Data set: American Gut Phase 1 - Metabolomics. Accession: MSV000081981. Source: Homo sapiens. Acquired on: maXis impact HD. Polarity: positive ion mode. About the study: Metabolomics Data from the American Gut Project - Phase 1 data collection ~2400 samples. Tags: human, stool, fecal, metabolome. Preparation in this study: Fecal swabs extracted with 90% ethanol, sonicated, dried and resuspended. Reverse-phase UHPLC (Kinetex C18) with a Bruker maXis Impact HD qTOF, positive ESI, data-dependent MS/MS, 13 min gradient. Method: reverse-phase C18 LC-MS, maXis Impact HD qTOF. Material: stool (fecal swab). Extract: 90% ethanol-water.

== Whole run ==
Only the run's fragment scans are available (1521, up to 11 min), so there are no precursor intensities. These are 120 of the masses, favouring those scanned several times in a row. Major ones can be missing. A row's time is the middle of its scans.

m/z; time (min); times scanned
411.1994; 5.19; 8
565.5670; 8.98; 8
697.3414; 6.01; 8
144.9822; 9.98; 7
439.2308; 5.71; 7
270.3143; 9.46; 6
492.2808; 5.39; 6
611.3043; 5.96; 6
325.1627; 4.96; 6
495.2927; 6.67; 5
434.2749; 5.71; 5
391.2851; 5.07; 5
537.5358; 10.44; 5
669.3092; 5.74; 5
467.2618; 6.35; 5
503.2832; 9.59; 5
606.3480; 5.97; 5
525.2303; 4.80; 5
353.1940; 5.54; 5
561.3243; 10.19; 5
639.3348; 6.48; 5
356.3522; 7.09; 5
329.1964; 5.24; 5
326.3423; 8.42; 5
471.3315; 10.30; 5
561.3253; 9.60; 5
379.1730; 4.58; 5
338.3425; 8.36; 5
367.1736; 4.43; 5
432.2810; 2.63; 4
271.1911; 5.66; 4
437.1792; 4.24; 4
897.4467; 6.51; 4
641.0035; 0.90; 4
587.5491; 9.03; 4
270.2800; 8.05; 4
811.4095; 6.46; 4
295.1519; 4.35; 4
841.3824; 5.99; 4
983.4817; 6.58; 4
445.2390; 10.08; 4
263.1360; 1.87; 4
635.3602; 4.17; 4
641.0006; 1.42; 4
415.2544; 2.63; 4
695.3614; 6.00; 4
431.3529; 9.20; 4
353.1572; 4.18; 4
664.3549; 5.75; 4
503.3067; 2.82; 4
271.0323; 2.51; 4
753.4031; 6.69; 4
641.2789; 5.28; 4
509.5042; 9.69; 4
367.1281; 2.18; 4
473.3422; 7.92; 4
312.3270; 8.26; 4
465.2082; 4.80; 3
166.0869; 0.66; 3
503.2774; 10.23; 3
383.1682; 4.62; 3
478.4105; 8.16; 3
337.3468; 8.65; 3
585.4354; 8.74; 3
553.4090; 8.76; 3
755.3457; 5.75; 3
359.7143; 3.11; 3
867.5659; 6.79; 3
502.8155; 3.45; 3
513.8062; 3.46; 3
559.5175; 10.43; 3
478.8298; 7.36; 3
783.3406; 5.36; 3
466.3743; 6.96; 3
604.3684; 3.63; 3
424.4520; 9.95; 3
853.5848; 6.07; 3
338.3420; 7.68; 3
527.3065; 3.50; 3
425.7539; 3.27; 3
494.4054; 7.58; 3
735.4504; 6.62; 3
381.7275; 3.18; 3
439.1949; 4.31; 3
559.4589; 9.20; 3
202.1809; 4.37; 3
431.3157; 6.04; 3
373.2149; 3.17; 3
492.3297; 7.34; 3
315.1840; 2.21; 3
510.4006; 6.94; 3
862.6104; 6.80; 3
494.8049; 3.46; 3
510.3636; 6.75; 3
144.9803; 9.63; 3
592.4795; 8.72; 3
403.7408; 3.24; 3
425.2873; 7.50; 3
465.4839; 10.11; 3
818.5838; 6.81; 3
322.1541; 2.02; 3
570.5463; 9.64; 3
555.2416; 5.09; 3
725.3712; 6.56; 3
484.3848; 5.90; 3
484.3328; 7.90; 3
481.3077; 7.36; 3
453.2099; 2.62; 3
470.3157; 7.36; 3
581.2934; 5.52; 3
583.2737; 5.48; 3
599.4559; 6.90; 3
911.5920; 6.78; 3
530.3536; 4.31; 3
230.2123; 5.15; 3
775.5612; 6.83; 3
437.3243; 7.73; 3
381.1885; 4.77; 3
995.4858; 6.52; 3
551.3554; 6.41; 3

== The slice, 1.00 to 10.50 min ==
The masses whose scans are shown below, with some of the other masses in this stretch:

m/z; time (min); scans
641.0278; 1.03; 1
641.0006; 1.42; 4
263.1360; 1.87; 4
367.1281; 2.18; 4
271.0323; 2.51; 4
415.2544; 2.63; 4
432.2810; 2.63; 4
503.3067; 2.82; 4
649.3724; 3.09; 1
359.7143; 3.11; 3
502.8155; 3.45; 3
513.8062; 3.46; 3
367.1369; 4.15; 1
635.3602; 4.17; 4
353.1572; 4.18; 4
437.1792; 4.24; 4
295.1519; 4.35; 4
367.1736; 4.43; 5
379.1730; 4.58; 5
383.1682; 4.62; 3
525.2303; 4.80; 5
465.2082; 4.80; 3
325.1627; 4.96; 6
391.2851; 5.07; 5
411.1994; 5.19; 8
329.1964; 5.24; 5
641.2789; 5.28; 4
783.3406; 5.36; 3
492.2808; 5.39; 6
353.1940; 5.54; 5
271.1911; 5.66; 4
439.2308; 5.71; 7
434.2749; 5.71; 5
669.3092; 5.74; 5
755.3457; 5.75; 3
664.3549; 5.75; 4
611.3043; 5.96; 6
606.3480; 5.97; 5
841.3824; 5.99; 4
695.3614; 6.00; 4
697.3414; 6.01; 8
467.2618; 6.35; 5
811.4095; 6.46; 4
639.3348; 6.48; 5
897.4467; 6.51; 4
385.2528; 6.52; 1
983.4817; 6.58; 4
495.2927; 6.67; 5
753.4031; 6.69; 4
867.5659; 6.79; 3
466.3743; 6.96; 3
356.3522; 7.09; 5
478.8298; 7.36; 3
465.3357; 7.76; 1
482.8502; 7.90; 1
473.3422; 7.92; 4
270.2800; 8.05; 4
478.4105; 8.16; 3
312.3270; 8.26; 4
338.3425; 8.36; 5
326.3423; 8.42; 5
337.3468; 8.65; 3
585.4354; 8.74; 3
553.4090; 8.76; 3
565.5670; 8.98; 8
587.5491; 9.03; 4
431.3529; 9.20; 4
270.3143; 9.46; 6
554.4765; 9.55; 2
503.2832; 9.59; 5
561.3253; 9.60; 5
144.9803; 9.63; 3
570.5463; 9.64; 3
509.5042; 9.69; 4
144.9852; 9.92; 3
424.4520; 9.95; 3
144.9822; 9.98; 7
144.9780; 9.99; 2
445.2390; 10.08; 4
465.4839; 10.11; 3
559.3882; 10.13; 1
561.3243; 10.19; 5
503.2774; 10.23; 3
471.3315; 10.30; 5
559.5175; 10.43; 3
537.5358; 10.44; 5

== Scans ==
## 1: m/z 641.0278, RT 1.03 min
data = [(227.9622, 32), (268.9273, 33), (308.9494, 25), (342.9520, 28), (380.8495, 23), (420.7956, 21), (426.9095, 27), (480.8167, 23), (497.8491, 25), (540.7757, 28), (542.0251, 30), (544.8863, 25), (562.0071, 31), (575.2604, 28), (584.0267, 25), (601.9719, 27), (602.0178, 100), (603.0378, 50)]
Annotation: Likely inorganic or metal-containing ion. (p = 0.65)

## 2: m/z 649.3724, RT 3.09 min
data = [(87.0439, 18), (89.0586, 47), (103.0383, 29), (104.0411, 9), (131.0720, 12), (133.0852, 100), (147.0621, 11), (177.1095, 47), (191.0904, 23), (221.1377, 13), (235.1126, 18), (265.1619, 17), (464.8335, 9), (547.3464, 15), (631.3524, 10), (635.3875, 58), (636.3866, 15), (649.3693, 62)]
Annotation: Low-mass fragments fit 103.0383 C4H7O3+, 89.0586 C4H9O2+, 87.0439 C4H7O2+. Commonly read as 89.0586 (polyethylene glycol unit), though other structures fit.

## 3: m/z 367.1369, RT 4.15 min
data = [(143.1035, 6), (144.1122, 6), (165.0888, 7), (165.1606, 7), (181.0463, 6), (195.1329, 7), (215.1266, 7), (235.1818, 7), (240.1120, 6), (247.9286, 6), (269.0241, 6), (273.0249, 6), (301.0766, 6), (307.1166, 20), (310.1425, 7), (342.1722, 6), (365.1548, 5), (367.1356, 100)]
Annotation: Losses from the precursor: C2H4O2 to 307.1166. Peaks explained: 307.1166 C16H19O6+, 165.0888 C8H14NaO2+. Ion formula probably C16H24NaO8+.

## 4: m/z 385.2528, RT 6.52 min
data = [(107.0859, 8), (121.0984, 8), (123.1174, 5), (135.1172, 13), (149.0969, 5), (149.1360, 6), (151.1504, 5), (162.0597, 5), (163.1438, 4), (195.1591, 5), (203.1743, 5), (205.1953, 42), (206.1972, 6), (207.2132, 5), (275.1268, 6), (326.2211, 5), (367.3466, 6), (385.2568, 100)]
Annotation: Low-mass fragments fit 163.1438 C7H19N2O2+, 135.1172 C10H15+, 123.1174 C9H15+, 107.0859 C8H11+.

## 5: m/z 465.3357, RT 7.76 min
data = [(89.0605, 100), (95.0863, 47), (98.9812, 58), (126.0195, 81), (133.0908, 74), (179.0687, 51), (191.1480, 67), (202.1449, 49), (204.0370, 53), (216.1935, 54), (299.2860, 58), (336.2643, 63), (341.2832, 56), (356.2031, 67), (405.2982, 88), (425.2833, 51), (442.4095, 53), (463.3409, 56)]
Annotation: Ion formula probably C29H46NaO3+. This ion alone may not settle the call.

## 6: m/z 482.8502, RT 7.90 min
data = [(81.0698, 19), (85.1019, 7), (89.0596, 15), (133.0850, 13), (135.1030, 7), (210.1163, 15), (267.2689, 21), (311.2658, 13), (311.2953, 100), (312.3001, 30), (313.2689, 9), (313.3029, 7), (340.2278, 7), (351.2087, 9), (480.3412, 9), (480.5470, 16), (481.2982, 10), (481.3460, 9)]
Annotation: Low-mass fragments fit 89.0596 C4H9O2+, 85.1019 C6H13+, 81.0698 C6H9+.

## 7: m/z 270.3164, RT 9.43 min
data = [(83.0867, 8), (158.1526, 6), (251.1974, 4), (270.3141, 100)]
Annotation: Ion formula probably C18H40N+. This scan alone may not settle the call.

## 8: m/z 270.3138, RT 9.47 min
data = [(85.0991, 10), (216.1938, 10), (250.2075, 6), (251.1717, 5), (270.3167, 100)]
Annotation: Ion formula probably C18H40N+. This scan alone may not settle the call.

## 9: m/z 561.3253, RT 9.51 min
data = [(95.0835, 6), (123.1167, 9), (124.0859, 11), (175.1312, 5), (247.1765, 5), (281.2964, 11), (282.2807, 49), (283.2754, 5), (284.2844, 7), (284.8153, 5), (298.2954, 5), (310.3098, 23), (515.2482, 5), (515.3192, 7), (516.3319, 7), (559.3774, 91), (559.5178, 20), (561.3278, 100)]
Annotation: Low-mass fragments fit 124.0859 C6H10N3+, 123.1167 C9H15+.

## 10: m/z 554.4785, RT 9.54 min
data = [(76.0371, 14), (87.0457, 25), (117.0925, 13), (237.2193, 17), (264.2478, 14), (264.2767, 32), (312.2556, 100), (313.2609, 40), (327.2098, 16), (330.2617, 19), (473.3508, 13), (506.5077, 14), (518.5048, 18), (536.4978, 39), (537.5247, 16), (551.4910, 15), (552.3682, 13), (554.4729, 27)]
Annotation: Assigned ions: 330.2617 C18H36NO4+, 237.2193 C16H29O+. Ion formula probably C33H64NO5+.

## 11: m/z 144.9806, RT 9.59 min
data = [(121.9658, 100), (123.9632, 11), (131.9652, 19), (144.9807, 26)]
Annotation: Likely inorganic or metal-containing ion. (p = 0.80)

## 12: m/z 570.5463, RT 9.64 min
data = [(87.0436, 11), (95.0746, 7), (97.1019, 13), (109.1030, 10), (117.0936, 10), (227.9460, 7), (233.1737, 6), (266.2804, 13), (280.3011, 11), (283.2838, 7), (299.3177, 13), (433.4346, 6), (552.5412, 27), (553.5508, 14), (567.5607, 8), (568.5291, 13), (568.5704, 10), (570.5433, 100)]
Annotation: Fragment formulas: 280.3011 C19H38N+, 233.1737 C12H25O4+, 97.1019 C7H13+, 87.0436 C4H7O2+. Ion formula probably C35H72NO4+.

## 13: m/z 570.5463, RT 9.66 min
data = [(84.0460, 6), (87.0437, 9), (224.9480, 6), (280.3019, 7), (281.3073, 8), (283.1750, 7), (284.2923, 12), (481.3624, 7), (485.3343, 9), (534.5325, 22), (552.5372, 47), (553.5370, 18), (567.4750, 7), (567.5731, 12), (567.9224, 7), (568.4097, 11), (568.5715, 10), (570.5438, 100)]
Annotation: Losses from the precursor: H2O to 552.5372. Assigned ions: 552.5372 C35H70NO3+, 87.0437 C4H7O2+. Probably Cer 35:0;O3, C35H71NO4, as [M+H]+.

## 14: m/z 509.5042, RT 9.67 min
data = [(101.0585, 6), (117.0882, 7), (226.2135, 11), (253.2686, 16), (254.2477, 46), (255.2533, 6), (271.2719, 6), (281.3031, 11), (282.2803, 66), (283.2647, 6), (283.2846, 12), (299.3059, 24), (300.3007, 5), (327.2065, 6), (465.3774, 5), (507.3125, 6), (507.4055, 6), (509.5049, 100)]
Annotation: Peaks explained: 299.3059 C18H39N2O+, 282.2803 C18H36NO+, 254.2477 C16H32NO+. Ion formula probably C32H65N2O2+. (p = 0.57)

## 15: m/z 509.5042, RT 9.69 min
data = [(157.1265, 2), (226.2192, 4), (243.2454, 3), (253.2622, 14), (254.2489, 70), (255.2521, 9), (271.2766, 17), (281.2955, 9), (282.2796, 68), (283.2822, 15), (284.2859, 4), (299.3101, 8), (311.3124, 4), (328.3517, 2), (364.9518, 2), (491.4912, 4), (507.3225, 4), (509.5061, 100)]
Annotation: Ion formula probably C32H65N2O2+. This scan alone may not settle the call. (p = 0.77).
Candidates for C32H64N2O2 [M+H]+, with the chance of each: 0.11 N-[2-(tetradecanoylamino)ethyl]hexadecanamide, CCCCCCCCCCCCCCCC(=O)NCCNC(=O)CCCCCCCCCCCCC; 0.03 N-[4-(tetradecanoylamino)butyl]tetradecanamide, CCCCCCCCCCCCCC(=O)NCCCCNC(=O)CCCCCCCCCCCCC; 0.86 none of these

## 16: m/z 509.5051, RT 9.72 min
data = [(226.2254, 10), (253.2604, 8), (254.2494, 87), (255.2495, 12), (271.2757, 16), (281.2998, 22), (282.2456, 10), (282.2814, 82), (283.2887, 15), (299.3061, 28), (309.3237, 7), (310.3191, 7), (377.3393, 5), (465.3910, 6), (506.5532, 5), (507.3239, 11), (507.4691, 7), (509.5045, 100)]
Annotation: Ion formula probably C32H65N2O2+. This scan alone may not settle the call.

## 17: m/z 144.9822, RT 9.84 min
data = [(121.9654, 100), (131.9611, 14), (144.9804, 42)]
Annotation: Ion formula probably C5H2N2NaS+. This scan alone may not settle the call. Some main peaks are unassigned, so the spectrum may be mixed.

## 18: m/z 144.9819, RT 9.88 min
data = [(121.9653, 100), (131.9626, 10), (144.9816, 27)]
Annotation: Likely inorganic or metal-containing ion. (p = 0.80)

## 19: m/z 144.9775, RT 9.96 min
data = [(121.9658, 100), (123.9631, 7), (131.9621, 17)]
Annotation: Likely inorganic or metal-containing ion. This scan alone may not settle the call. (p = 0.65)

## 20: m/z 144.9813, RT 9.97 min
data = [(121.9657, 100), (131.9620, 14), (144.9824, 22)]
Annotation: Likely inorganic or metal-containing ion. (p = 0.80)

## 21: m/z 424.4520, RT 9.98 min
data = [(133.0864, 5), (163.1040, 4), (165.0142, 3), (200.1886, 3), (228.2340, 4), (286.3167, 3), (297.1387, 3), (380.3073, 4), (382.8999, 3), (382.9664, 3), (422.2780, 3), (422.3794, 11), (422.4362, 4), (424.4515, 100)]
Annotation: Ion formula probably C28H58NO+. This scan alone may not settle the call.

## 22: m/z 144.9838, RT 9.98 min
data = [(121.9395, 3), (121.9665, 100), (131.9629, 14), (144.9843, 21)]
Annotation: Ion formula probably C5H2N2NaS+. This scan alone may not settle the call. Some main peaks are unassigned, so the spectrum may be mixed.

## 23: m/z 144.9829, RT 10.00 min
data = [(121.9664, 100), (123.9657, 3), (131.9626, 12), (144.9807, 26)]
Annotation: Likely inorganic or metal-containing ion. (p = 0.80)

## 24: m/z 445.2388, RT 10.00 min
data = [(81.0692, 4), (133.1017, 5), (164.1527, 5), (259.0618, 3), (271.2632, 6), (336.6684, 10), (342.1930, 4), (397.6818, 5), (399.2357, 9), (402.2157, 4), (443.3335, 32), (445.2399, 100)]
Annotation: Low-mass fragments fit 133.1017 C10H13+, 81.0692 C6H9+.

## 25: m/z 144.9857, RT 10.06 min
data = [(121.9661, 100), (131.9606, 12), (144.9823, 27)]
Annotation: Ion formula probably C5H2N2NaS+. Some main peaks are unassigned, so the spectrum may be mixed.

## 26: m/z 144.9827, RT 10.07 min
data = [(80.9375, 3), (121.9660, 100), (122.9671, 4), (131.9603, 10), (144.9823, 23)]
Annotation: Likely inorganic or metal-containing ion. (p = 0.80)

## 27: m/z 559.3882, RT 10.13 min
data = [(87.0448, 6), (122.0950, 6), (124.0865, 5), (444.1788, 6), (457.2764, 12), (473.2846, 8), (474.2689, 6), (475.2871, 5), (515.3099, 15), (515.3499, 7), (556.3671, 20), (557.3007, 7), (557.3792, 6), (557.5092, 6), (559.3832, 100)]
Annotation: Low-mass fragments fit 124.0865 C6H10N3+, 87.0448 C4H7O2+.

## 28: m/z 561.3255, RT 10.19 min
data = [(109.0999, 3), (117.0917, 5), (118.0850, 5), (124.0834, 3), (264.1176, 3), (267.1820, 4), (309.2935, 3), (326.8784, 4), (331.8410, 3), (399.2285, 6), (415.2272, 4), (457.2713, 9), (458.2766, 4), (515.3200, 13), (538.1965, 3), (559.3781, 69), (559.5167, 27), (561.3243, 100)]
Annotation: Losses from the precursor: CH2O2 to 515.3200. Low-mass fragments fit 118.0850 C5H12NO2+, 117.0917 C6H13O2+.

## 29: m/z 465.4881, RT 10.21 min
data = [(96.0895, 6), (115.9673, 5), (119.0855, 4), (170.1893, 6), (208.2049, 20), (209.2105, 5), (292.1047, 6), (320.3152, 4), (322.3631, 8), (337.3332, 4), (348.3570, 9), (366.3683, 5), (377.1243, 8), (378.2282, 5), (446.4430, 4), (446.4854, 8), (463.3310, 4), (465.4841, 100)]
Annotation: Low-mass fragments fit 170.1893 C11H24N+, 119.0855 C9H11+.

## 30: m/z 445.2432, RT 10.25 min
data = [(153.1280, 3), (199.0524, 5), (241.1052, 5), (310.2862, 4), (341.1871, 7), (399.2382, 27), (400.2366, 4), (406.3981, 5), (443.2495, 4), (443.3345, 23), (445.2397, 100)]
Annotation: Losses from the precursor: CH2O2 to 399.2382. Low-mass fragments fit 153.1280 C10H17O+.

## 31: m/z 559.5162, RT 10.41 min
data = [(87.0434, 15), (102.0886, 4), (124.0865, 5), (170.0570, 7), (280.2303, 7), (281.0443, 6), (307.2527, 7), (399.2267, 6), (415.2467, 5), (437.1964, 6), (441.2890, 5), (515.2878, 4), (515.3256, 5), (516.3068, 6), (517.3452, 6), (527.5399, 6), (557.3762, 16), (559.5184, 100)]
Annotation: The ion is C34H68N2NaO2+. This ion alone may not settle the call.

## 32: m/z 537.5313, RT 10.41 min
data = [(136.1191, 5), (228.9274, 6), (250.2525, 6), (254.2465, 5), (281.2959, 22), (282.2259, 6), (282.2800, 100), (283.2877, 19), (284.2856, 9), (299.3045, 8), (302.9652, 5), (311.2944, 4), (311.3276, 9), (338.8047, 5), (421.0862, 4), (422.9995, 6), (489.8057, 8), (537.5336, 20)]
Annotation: Tentatively N-[2-(hexadecanoylamino)ethyl]hexadecanamide, CCCCCCCCCCCCCCCC(=O)NCCNC(=O)CCCCCCCCCCCCCCC or a related isomer (C34H68N2O2, [M+H]+). (p = 0.62) Class: Fatty Acyls. This scan alone may not settle the call.

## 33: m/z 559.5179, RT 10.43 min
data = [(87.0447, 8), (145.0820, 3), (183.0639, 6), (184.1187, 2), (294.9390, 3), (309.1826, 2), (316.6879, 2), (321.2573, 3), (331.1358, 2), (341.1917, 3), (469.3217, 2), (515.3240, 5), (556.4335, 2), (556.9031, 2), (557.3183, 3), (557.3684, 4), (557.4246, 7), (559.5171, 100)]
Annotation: Comes out with scan 32, and together they fit one molecule, C34H68N2O2, as [M+H]+ there and [M+Na]+ here. That would make the ion C34H68N2NaO2+.

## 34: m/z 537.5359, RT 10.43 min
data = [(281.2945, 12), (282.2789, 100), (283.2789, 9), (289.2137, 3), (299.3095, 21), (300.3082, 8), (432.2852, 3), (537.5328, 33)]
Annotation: Tentatively N-[2-(hexadecanoylamino)ethyl]hexadecanamide, CCCCCCCCCCCCCCCC(=O)NCCNC(=O)CCCCCCCCCCCCCCC or a related isomer (C34H68N2O2, [M+H]+). (p = 0.63) Class: Fatty Acyls. This scan alone may not settle the call.

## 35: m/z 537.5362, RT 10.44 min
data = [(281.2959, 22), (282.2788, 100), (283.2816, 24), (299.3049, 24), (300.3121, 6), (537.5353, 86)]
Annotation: Tentatively N-[2-(hexadecanoylamino)ethyl]hexadecanamide, CCCCCCCCCCCCCCCC(=O)NCCNC(=O)CCCCCCCCCCCCCCC or a related isomer (C34H68N2O2, [M+H]+). (p = 0.63) Class: Fatty Acyls. This scan alone may not settle the call.

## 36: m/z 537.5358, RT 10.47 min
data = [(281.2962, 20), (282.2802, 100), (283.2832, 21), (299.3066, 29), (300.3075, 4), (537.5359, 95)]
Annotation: Tentatively N-[2-(hexadecanoylamino)ethyl]hexadecanamide, CCCCCCCCCCCCCCCC(=O)NCCNC(=O)CCCCCCCCCCCCCCC or a related isomer (C34H68N2O2, [M+H]+). (p = 0.68) Class: Fatty Acyls.

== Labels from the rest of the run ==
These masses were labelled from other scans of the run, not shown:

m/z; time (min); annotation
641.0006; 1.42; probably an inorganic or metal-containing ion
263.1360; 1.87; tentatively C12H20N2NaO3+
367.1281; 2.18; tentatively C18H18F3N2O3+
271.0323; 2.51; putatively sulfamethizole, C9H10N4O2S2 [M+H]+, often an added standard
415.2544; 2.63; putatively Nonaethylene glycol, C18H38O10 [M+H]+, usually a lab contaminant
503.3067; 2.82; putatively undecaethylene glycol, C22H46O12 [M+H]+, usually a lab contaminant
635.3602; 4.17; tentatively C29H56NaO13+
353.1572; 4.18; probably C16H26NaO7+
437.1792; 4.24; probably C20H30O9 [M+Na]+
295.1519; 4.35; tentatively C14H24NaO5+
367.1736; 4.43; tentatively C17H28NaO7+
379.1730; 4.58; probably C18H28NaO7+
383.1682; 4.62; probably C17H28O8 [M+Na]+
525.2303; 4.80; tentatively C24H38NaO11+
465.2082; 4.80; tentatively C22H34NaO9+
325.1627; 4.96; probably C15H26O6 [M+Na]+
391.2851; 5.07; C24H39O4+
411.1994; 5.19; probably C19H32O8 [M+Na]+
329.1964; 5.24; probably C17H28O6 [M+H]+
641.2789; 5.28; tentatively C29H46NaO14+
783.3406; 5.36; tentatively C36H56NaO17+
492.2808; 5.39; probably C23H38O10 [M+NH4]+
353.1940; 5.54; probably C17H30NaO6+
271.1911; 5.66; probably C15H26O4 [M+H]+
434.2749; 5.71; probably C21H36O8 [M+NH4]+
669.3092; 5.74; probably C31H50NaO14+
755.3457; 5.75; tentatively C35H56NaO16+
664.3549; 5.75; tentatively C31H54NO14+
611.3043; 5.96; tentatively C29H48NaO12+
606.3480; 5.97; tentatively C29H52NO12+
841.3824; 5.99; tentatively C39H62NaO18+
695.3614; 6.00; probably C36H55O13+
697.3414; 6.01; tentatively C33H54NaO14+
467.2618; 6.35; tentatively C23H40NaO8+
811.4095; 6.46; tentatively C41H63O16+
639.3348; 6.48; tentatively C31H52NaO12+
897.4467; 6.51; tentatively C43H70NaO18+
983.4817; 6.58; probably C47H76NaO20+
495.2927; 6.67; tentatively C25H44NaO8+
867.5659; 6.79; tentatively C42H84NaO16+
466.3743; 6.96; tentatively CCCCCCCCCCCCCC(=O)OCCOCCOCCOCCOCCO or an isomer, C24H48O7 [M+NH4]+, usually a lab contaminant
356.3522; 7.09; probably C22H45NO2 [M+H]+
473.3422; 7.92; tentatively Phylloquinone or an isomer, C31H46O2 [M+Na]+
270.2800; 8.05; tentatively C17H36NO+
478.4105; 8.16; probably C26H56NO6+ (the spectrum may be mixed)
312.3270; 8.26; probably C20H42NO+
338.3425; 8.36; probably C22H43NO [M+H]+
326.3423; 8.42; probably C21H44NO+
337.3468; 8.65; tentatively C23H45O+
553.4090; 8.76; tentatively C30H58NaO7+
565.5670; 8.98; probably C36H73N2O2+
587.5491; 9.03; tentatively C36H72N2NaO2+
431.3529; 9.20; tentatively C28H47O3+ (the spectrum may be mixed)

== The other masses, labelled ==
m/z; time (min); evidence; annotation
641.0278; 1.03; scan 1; probably an inorganic or metal-containing ion
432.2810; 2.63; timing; probably [M+NH4]+ of the molecule that gives 415.2544 (putatively Nonaethylene glycol), usually a lab contaminant
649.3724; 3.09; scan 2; unknown
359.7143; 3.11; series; likely an ethoxylated polymer, one of a series with steps of C2H4O
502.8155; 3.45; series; likely an ethoxylated polymer, one of a series with steps of C2H4O
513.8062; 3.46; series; likely an ethoxylated polymer, one of a series with steps of C2H4O
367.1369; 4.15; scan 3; tentatively C16H24NaO8+
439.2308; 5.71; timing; probably [M+Na]+ of the molecule that gives 434.2749 (C21H36O8)
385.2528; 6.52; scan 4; unknown
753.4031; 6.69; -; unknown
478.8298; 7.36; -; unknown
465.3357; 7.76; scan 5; tentatively C29H46NaO3+
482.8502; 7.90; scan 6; unknown
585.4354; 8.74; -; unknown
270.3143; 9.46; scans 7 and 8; tentatively C18H40N+
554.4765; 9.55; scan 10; tentatively C33H64NO5+
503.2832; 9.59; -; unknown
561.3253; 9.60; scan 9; unknown
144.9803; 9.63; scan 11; probably an inorganic or metal-containing ion
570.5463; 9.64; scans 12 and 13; likely Cer 35:0;O3, C35H71NO4 [M+H]+
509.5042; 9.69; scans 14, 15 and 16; tentatively C32H65N2O2+
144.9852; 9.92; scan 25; tentatively C5H2N2NaS+ (the spectrum may be mixed)
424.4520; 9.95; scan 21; tentatively C28H58NO+
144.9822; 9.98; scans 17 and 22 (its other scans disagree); tentatively C5H2N2NaS+ (the spectrum may be mixed)
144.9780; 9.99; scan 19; probably an inorganic or metal-containing ion
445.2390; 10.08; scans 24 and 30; unknown
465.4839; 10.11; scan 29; unknown
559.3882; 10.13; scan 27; unknown
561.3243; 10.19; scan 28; unknown
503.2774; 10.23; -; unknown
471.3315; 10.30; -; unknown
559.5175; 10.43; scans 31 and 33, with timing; probably [M+Na]+ of the molecule that gives 537.5358 (tentatively N-[2-(hexadecanoylamino)ethyl]hexadecanamide or an isomer), usually a lab contaminant
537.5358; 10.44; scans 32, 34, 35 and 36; tentatively N-[2-(hexadecanoylamino)ethyl]hexadecanamide or an isomer, C34H68N2O2 [M+H]+, usually a lab contaminant

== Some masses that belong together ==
- At 2.63 min, 2 masses probably come from one molecule, putatively Nonaethylene glycol (C18H38O10), usually a lab contaminant: 415.2544 [M+H]+ and 432.2810 [M+NH4]+.
- At 5.71 min, 2 masses probably come from one molecule, C21H36O8: 434.2749 [M+NH4]+ and 439.2308 [M+Na]+.
- At 10.44 min, 2 masses probably come from one molecule, tentatively N-[2-(hexadecanoylamino)ethyl]hexadecanamide or an isomer (C34H68N2O2), usually a lab contaminant: 537.5358 [M+H]+ and 559.5175 [M+Na]+.